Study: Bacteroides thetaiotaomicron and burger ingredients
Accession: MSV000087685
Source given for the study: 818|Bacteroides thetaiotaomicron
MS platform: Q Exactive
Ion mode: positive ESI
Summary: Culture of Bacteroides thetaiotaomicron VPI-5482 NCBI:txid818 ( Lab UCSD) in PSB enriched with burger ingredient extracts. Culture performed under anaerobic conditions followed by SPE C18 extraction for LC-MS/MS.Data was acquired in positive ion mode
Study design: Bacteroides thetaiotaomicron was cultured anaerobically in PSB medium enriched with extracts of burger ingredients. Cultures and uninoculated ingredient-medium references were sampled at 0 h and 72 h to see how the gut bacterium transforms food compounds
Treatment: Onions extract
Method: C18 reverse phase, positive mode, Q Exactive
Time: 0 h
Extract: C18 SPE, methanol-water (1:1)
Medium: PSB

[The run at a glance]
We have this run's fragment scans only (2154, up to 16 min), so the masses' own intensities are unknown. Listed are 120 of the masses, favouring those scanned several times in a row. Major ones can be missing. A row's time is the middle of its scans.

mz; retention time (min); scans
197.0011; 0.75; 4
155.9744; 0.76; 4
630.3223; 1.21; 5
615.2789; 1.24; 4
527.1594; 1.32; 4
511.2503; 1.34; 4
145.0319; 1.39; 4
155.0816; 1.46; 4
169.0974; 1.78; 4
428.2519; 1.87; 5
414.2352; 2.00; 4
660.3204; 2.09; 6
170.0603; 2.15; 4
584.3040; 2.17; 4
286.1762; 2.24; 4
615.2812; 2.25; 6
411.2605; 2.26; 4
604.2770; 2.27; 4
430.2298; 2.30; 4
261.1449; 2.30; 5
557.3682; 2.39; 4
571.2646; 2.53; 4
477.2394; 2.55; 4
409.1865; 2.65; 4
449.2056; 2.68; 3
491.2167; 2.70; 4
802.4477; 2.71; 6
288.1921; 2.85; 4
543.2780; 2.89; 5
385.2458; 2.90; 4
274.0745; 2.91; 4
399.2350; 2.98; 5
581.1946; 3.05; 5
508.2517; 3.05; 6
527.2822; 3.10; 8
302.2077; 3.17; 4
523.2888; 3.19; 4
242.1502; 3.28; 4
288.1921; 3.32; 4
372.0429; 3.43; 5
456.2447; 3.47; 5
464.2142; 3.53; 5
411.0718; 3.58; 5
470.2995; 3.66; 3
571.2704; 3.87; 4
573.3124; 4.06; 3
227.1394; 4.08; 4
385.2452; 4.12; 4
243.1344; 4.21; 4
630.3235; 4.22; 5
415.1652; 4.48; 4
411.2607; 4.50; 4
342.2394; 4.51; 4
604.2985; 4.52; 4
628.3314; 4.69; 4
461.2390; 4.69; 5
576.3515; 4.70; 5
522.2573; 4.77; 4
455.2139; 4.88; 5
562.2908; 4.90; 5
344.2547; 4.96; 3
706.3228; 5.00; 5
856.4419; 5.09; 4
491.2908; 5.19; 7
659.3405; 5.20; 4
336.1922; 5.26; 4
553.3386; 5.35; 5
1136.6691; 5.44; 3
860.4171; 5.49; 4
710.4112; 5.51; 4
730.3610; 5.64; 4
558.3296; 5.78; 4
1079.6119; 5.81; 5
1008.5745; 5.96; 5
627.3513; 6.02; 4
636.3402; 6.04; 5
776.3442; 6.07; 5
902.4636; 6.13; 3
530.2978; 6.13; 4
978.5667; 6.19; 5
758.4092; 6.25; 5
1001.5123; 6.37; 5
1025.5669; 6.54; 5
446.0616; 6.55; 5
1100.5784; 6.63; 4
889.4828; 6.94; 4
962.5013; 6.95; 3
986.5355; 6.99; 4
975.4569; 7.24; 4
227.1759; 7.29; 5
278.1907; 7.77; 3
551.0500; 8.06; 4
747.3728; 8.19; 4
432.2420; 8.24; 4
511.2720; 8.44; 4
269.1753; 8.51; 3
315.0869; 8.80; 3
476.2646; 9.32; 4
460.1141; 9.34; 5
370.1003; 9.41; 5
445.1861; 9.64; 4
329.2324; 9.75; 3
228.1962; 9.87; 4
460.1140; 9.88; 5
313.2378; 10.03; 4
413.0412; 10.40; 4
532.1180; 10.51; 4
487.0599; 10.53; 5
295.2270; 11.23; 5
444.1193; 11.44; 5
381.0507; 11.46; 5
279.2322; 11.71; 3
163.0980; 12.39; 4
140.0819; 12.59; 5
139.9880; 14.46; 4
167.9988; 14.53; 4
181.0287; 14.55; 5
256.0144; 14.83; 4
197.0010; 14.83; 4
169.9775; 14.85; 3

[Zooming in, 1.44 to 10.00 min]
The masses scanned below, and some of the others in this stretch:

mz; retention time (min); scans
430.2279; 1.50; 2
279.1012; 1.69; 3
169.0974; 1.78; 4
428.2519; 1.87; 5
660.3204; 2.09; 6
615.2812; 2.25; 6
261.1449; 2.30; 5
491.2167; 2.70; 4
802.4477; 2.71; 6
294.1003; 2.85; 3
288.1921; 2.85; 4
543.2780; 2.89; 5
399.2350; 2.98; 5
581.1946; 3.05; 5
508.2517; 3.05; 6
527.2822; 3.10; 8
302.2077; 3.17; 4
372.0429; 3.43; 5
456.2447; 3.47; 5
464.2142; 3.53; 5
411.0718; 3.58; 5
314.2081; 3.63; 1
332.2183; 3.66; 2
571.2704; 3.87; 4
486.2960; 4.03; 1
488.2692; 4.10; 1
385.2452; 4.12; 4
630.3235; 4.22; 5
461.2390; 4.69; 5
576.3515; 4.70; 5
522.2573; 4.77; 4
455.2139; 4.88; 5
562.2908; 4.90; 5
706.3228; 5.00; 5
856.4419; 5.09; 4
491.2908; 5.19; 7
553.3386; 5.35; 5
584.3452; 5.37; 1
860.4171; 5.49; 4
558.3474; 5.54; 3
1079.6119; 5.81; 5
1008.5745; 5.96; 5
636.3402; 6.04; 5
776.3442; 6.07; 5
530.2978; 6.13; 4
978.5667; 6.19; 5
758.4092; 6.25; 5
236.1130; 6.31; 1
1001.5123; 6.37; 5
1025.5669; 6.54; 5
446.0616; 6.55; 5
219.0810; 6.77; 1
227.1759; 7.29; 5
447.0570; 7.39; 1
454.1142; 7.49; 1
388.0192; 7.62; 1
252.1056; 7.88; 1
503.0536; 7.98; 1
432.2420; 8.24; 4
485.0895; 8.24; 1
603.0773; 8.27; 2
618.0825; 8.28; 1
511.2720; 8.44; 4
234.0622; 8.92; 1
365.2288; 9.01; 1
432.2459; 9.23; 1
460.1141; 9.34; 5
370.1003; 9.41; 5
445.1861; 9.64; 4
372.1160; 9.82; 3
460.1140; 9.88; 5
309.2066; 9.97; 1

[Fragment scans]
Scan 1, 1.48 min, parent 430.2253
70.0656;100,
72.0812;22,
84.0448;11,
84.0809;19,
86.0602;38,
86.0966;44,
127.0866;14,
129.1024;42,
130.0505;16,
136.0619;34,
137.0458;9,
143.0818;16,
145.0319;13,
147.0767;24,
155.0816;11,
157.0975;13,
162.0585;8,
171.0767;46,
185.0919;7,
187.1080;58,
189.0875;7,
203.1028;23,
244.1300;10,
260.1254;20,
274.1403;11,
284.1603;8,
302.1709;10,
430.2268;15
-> Small ions: 171.0767 C7H11N2O3+, 157.0975 C7H13N2O2+, 155.0816 C7H11N2O2+, 147.0767 C5H11N2O3+, 143.0818 C6H11N2O2+, 137.0458 C5H5N4O+, 136.0619 C5H6N5+, 130.0505 C5H8NO3+, 129.1024 C6H13N2O+, 127.0866 C6H11N2O+, 86.0966 C5H12N+, 86.0602 C4H8NO+, 84.0809 C5H10N+, 84.0448 C4H6NO+, 72.0812 C4H10N+, 70.0656 C4H8N+. Formula: undetermined. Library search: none.

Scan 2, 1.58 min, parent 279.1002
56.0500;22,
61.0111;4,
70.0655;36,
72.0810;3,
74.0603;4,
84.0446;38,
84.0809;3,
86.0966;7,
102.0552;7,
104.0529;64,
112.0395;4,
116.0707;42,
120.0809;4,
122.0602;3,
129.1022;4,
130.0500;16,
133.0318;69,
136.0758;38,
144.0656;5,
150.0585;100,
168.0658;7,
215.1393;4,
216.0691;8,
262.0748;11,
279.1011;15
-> [M+H]+ of C10H18N2O5S; best candidate, uncertain: gamma-Glutamylmethionine, CSCCC(NC(=O)CCC(N)C(=O)O)C(=O)O. Likely class: Carboxylic acids and derivatives.
Fragment ions:
56.0500: C3H6N+
61.0111: C2H5S+
70.0655: C4H8N+
84.0446: C4H6NO+
86.0966: C5H12N+
102.0552: C4H8NO2+
104.0529: C4H10NS+
112.0395: C5H6NO2+
116.0707: C5H10NO2+
120.0809: C8H10N+
130.0500: C5H8NO3+
133.0318: C5H9O2S+
136.0758: C8H10NO+
144.0656: C6H10NO3+
150.0585: C5H12NO2S+
168.0658: C8H10NO3+
216.0691: C9H14NO3S+ (CH5NO2 lost)
262.0748: C10H16NO5S+ (NH3 lost)
279.1011: C10H19N2O5S+ precursor
Structure candidates for C10H18N2O5S [M+H]+, most likely first:
gamma-Glutamylmethionine, CSCCC(NC(=O)CCC(N)C(=O)O)C(=O)O: 0.59
none of these: 0.41

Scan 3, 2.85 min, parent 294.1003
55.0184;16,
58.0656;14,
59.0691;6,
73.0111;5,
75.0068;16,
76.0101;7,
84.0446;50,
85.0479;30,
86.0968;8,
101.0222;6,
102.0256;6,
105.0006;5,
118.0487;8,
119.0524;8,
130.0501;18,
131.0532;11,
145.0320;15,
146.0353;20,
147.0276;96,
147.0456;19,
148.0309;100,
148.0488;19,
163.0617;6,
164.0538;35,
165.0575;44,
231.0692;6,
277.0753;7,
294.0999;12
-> Neutral losses: C5H7NO3 to 165.0575. Small ions: 130.0501 C5H8NO3+, 86.0968 C5H12N+, 84.0446 C4H6NO+, 58.0656 C3H8N+, 55.0184 C3H3O+. Formula: undetermined. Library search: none.

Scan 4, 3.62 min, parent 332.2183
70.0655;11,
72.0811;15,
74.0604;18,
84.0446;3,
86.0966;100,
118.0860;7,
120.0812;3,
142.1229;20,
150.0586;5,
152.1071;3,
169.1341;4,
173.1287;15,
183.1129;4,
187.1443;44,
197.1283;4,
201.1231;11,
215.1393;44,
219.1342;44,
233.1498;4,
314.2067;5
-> Tentatively Ile-Thr-Val, CCC(C)C(N)C(=O)NC(C(=O)NC(C(=O)O)C(C)C)C(C)O or a related isomer (C15H29N3O5, [M+H]+). Likely class: Polypeptides.
Fragment ions:
70.0655: C4H8N+
72.0811: C4H10N+
74.0604: C3H8NO+
86.0966: C5H12N+
118.0860: C5H12NO2+
142.1229: C8H16NO+
173.1287: C8H17N2O2+
183.1129: C9H15N2O2+
187.1443: C9H19N2O2+
201.1231: C9H17N2O3+
215.1393: C10H19N2O3+
219.1342: C9H19N2O4+
Structure candidates for C15H29N3O5 [M+H]+, most likely first:
Ile-Thr-Val, CCC(C)C(N)C(=O)NC(C(=O)NC(C(=O)O)C(C)C)C(C)O: 0.41
Leu-Thr-Val, CC(C)CC(N)C(=O)NC(C(=O)NC(C(=O)O)C(C)C)C(C)O: 0.07
none of these: 0.52

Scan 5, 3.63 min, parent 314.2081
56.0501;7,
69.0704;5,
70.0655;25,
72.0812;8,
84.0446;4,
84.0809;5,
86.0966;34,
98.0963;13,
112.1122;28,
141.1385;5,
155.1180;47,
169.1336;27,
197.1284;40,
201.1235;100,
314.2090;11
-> Appears at about the same time as scan 4, and together they fit one molecule, C15H29N3O5, as [M+H]+ there and [M+H-H2O]+ here. So this ion is probably C15H28N3O4+.
Fragment ions:
56.0501: C3H6N+
69.0704: C5H9+
70.0655: C4H8N+
72.0812: C4H10N+
84.0809: C5H10N+
86.0966: C5H12N+
98.0963: C6H12N+
112.1122: C7H14N+
141.1385: C8H17N2+
155.1180: C8H15N2O+
169.1336: C9H17N2O+
197.1284: C10H17N2O2+
201.1235: C9H17N2O3+
314.2090: C15H28N3O4+ precursor

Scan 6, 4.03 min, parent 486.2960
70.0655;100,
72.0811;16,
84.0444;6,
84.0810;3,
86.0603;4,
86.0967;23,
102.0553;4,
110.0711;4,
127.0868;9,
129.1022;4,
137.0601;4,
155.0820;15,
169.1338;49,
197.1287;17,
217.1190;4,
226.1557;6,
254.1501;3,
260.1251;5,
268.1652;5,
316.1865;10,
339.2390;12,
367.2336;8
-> Small ions: 169.1338 C9H17N2O+, 155.0820 C7H11N2O2+, 127.0868 C6H11N2O+, 86.0967 C5H12N+, 84.0444 C4H6NO+, 72.0811 C4H10N+, 70.0655 C4H8N+. Tentative formulas, best first: C27H40N3O5+ 0.09. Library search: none.

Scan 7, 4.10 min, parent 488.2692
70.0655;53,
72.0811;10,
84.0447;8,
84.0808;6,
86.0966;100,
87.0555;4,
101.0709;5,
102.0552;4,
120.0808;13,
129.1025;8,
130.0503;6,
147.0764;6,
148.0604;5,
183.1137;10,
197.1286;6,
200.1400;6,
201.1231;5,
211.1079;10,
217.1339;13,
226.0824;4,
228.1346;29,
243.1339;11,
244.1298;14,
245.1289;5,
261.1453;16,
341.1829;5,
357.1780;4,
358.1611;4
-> Small ions: 148.0604 C5H10NO4+, 147.0764 C5H11N2O3+, 130.0503 C5H8NO3+, 129.1025 C6H13N2O+, 120.0808 C8H10N+, 101.0709 C4H9N2O+, 86.0966 C5H12N+, 84.0808 C5H10N+, 84.0447 C4H6NO+, 72.0811 C4H10N+, 70.0655 C4H8N+. Formula: undetermined. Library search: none.

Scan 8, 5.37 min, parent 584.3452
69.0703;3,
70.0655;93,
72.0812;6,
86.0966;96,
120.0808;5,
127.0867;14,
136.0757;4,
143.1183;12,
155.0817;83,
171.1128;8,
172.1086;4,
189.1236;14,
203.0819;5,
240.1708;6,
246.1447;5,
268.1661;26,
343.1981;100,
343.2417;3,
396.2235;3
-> Small ions: 171.1128 C8H15N2O2+, 155.0817 C7H11N2O2+, 143.1183 C7H15N2O+, 127.0867 C6H11N2O+, 120.0808 C8H10N+, 86.0966 C5H12N+, 72.0812 C4H10N+, 70.0655 C4H8N+. Tentative formulas, best first: C31H46N5O6+ 0.22. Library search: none.

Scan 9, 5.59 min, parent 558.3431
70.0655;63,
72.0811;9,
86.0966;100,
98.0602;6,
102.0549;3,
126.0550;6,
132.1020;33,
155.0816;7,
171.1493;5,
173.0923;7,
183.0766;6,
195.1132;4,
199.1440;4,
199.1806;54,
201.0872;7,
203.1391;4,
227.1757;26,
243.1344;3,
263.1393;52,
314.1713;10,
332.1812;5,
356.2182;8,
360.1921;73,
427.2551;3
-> Small ions: 173.0923 C7H13N2O3+, 171.1493 C9H19N2O+, 155.0816 C7H11N2O2+, 132.1020 C6H14NO2+, 126.0550 C6H8NO2+, 98.0602 C5H8NO+, 86.0966 C5H12N+, 72.0811 C4H10N+, 70.0655 C4H8N+. Formula: undetermined. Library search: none.

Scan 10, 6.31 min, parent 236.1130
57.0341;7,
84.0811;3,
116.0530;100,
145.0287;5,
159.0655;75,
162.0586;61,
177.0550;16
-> The ion is C9H18NO6+. Much of the strong signal is not assigned to this ion.

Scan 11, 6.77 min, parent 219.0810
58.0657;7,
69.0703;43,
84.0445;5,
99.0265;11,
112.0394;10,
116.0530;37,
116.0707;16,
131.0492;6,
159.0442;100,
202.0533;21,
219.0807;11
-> Ion formula probably C8H15N2O3S+. A better scan would help confirm this.
Fragment ions:
58.0657: C3H8N+
69.0703: C5H9+
84.0445: C4H6NO+
99.0265: C5H7S+
112.0394: C5H6NO2+
116.0530: C5H10NS+
116.0707: C5H10NO2+
202.0533: C8H12NO3S+ (NH3 lost)
219.0807: C8H15N2O3S+ precursor

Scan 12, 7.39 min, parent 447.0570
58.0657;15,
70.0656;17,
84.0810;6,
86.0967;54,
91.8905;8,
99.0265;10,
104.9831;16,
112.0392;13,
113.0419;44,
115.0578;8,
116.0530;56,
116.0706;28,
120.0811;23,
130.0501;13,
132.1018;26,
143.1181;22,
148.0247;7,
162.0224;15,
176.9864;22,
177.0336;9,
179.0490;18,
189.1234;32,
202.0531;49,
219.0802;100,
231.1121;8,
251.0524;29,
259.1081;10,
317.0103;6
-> Small ions: 143.1181 C7H15N2O+, 132.1018 C6H14NO2+, 130.0501 C5H8NO3+, 120.0811 C8H10N+, 116.0706 C5H10NO2+, 112.0392 C5H6NO2+, 86.0967 C5H12N+, 84.0810 C5H10N+, 70.0656 C4H8N+, 58.0657 C3H8N+. Formula: undetermined. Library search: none.

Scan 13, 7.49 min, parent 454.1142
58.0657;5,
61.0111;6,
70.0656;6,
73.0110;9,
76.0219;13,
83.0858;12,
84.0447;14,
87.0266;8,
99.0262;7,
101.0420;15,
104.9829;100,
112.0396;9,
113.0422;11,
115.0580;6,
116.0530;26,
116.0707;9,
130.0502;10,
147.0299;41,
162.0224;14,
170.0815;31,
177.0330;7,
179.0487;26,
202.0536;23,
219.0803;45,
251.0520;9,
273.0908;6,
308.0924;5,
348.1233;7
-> Tentative formulas, best first: C24H24NO4S2+ 0.71. Top candidate: [M+H]+ of C24H23NO4S2. Assuming C24H24NO4S2+: fragments: 348.1233 C21H18NO4+, 308.0924 C18H14NO4+, 273.0908 C19H13O2+, 251.0520 C16H11OS+, 219.0803 C16H11O+, 202.0536 C8H12NO3S+, 179.0487 C13H7O+, 170.0815 C8H12NO3+, 162.0224 C5H8NO3S+, 147.0299 C6H11S2+, 130.0502 C5H8NO3+, 116.0707 C5H10NO2+, 116.0530 C5H10NS+, 115.0580 C6H11S+, 113.0422 C6H9S+, 112.0396 C5H6NO2+, 104.9829 C3H5S2+, 101.0420 C5H9S+, 99.0262 C5H7S+, 87.0266 C4H7S+, 84.0447 C4H6NO+, 83.0858 C6H11+, 76.0219 C2H6NS+, 73.0110 C3H5S+, 70.0656 C4H8N+, 61.0111 C2H5S+, 58.0657 C3H8N+. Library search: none.

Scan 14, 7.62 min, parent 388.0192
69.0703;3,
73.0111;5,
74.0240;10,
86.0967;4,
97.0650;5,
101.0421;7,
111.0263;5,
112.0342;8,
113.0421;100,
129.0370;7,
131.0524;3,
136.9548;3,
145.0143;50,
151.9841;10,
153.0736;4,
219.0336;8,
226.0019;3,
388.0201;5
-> Small ions: 97.0650 C6H9O+, 74.0240 C2H4NO2+. Tentative formulas, best first: C14H15ClN3O4S2+ 0.18. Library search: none.

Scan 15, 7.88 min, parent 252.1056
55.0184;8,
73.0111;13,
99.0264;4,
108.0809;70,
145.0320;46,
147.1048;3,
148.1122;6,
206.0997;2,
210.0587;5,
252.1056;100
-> [M+H]+ of C13H17NO2S; best candidate, uncertain: C=CCSCC(NCc1ccccc1)C(=O)O. Likely class: Carboxylic acids and derivatives.
Fragment ions:
55.0184: C3H3O+
73.0111: C3H5S+
99.0264: C5H7S+
108.0809: C7H10N+
145.0320: C6H9O2S+
148.1122: C10H14N+
210.0587: C10H12NO2S+ (C3H6 lost)
252.1056: C13H18NO2S+ precursor
Structure candidates for C13H17NO2S [M+H]+, most likely first:
C=CCSCC(NCc1ccccc1)C(=O)O: 0.68
none of these: 0.32

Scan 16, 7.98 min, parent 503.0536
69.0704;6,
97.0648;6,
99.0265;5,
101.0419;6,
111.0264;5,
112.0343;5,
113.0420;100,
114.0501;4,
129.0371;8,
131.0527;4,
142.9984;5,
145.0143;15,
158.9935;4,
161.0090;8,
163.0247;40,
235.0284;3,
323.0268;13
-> Small ions: 97.0648 C6H9O+, 69.0704 C5H9+. Formula: undetermined. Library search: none.

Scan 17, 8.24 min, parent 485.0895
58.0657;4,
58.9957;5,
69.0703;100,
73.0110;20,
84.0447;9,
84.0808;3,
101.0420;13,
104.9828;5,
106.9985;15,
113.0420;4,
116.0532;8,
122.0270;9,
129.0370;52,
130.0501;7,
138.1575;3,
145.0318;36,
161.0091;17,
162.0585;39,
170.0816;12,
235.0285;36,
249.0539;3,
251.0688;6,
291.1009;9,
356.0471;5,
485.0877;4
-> Small ions: 170.0816 C8H12NO3+, 130.0501 C5H8NO3+, 84.0447 C4H6NO+, 69.0703 C5H9+. Tentative formulas, best first: C16H25N2O11S2+ 0.29. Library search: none.

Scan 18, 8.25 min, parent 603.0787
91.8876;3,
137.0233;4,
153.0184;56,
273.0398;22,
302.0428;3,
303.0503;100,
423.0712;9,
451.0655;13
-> Ion formula probably C30H19O14+.
Fragment ions:
137.0233: C7H5O3+
153.0184: C7H5O4+
273.0398: C14H9O6+
303.0503: C15H11O7+
423.0712: C22H15O9+
451.0655: C23H15O10+
Structure candidates for C30H18O14 [M+H]+, most likely first:
O=C1c2c(O)cc(O)cc2OC2(c3ccc(O)c(O)c3)Oc3ccc(-c4oc5cc(O)cc(O)c5c(=O)c4O)cc3OC12O: 0.43
O=C1c2c(O)cc(O)cc2OC2(c3ccc(O)c(O)c3)Oc3cc(-c4oc5cc(O)cc(O)c5c(=O)c4O)ccc3OC12O: 0.09
none of these: 0.48

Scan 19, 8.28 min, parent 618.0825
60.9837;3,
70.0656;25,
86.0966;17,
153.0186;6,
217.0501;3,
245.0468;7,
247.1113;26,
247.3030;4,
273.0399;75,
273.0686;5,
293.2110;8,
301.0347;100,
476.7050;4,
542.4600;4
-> Small ions: 86.0966 C5H12N+, 70.0656 C4H8N+. Formula: undetermined. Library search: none.

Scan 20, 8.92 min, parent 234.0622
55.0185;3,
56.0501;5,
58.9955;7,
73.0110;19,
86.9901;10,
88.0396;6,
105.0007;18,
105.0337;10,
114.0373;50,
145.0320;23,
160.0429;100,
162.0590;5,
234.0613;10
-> Likely formula C9H15NO2S2 ([M+H]+, ion C9H16NO2S2+). Likely class: Carboxylic acids and derivatives.
Fragment ions:
56.0501: C3H6N+
58.9955: C2H3S+
73.0110: C3H5S+
86.9901: C3H3OS+
88.0396: C3H6NO2+
105.0007: C3H5O2S+
105.0337: C7H5O+
114.0373: C5H8NS+
145.0320: C6H9O2S+ (C3H7NS lost)
160.0429: C6H10NO2S+ (C3H6S lost)
162.0590: C6H12NO2S+ (C3H4S lost)
234.0613: C9H16NO2S2+ precursor

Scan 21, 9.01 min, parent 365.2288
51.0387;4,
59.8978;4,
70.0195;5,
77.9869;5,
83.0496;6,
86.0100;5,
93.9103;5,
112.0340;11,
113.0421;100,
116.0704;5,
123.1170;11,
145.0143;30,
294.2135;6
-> Small ions: 123.1170 C9H15+, 83.0496 C5H7O+. Formula: undetermined. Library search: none.

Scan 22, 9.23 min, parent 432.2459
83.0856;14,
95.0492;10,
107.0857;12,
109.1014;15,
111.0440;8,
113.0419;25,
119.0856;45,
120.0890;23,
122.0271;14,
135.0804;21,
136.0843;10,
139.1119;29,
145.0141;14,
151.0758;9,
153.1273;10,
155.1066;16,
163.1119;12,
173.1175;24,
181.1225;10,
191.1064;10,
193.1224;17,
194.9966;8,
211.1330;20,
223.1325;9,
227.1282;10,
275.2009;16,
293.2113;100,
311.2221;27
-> Small ions: 173.1175 C9H17O3+, 163.1119 C11H15O+, 155.1066 C9H15O2+, 153.1273 C10H17O+, 151.0758 C9H11O2+, 139.1119 C9H15O+, 135.0804 C9H11O+, 119.0856 C9H11+, 111.0440 C6H7O2+, 109.1014 C8H13+, 107.0857 C8H11+, 95.0492 C6H7O+, 83.0856 C6H11+. Formula: undetermined. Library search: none.

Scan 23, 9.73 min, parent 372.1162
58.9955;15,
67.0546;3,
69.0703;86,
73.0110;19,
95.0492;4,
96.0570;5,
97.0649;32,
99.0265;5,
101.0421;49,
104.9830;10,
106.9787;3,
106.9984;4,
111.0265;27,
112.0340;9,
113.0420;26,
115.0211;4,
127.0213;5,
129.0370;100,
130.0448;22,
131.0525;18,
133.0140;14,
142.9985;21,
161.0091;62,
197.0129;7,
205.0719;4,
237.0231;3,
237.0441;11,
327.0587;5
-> Small ions: 97.0649 C6H9O+, 69.0703 C5H9+. Formula: undetermined. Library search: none.

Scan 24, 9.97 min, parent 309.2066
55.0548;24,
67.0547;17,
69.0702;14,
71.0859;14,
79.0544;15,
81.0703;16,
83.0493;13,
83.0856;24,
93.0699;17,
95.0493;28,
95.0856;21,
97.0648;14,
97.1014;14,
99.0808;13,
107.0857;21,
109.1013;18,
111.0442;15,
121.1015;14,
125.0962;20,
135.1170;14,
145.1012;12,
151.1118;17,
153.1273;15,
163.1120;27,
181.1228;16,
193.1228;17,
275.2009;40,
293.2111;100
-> The ion is C18H29O4+.
Fragment ions:
55.0548: C4H7+
67.0547: C5H7+
69.0702: C5H9+
71.0859: C5H11+
79.0544: C6H7+
81.0703: C6H9+
83.0493: C5H7O+
83.0856: C6H11+
93.0699: C7H9+
95.0493: C6H7O+
95.0856: C7H11+
97.0648: C6H9O+
97.1014: C7H13+
99.0808: C6H11O+
107.0857: C8H11+
109.1013: C8H13+
111.0442: C6H7O2+
121.1015: C9H13+
125.0962: C8H13O+
135.1170: C10H15+
145.1012: C11H13+
151.1118: C10H15O+
153.1273: C10H17O+
163.1120: C11H15O+
181.1228: C11H17O2+
193.1228: C12H17O2+

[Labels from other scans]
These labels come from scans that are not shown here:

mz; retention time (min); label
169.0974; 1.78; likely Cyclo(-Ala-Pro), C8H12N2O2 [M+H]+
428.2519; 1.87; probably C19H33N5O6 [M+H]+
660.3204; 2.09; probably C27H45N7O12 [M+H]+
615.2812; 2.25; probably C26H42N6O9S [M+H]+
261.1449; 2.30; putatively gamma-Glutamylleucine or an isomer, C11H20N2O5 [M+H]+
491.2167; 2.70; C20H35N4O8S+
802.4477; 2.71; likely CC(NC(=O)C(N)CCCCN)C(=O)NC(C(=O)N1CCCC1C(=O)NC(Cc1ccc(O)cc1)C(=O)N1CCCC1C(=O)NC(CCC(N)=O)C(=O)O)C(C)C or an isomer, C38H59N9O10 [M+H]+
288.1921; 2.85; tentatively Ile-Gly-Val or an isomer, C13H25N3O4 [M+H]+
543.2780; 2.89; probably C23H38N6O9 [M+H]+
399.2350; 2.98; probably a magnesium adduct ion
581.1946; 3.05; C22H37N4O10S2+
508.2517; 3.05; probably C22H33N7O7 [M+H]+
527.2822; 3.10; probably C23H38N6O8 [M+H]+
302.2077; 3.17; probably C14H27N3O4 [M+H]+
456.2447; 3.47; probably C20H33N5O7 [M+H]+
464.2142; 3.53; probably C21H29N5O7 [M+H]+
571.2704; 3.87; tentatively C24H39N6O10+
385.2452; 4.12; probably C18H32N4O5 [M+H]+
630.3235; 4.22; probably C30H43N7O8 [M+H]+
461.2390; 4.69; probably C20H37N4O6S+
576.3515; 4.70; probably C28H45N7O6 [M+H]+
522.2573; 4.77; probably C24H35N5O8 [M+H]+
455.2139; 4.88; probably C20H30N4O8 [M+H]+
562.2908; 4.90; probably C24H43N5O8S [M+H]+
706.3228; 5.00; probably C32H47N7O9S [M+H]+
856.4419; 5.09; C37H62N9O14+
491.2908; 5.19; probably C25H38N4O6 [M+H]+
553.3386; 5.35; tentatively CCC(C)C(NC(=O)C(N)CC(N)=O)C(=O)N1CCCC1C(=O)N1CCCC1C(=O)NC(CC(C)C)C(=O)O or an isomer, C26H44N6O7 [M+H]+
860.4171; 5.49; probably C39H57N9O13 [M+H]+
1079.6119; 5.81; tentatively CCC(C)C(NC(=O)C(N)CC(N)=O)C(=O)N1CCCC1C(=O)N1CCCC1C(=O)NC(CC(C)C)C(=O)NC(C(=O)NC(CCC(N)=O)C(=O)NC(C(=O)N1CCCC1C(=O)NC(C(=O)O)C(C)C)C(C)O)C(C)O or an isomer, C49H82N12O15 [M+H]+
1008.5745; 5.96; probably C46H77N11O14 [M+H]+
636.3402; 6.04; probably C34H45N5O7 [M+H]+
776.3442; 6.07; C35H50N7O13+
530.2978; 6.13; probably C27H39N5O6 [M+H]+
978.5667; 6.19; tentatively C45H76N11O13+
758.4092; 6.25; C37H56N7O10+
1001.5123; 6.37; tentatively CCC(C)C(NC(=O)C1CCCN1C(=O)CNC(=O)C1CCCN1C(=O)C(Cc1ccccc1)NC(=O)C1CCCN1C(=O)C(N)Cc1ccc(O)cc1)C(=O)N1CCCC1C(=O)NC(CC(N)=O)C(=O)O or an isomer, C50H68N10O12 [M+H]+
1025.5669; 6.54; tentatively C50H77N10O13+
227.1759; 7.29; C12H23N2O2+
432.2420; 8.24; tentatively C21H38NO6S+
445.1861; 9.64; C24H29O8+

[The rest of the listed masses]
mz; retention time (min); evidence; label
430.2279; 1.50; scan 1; unknown
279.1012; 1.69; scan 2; tentatively gamma-Glutamylmethionine, C10H18N2O5S [M+H]+
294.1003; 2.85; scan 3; unknown
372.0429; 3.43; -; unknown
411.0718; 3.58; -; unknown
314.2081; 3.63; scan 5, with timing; probably [M+H-H2O]+ of the molecule that gives 332.2183 (tentatively Ile-Thr-Val or an isomer)
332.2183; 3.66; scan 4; tentatively Ile-Thr-Val or an isomer, C15H29N3O5 [M+H]+
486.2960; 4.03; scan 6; unknown
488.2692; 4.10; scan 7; unknown
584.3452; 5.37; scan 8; unknown
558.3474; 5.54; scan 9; unknown
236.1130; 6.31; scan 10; probably C9H18NO6+ (the spectrum may be mixed)
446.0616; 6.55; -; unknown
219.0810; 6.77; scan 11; tentatively C8H15N2O3S+
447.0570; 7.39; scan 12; unknown
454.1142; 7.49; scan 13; unknown
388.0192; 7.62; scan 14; unknown
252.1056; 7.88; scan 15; tentatively C=CCSCC(NCc1ccccc1)C(=O)O, C13H17NO2S [M+H]+
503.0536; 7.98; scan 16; unknown
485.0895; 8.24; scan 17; unknown
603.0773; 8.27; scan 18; tentatively C30H19O14+
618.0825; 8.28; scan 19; unknown
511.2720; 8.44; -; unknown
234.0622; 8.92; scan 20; probably C9H15NO2S2 [M+H]+
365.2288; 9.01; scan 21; unknown
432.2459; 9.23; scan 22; unknown
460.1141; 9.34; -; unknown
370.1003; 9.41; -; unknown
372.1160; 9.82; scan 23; unknown
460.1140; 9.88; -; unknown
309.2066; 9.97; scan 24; C18H29O4+

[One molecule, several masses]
- At 3.66 min, 2 masses probably come from one molecule, tentatively Ile-Thr-Val or an isomer (C15H29N3O5): 332.2183 [M+H]+ and 314.2081 [M+H-H2O]+.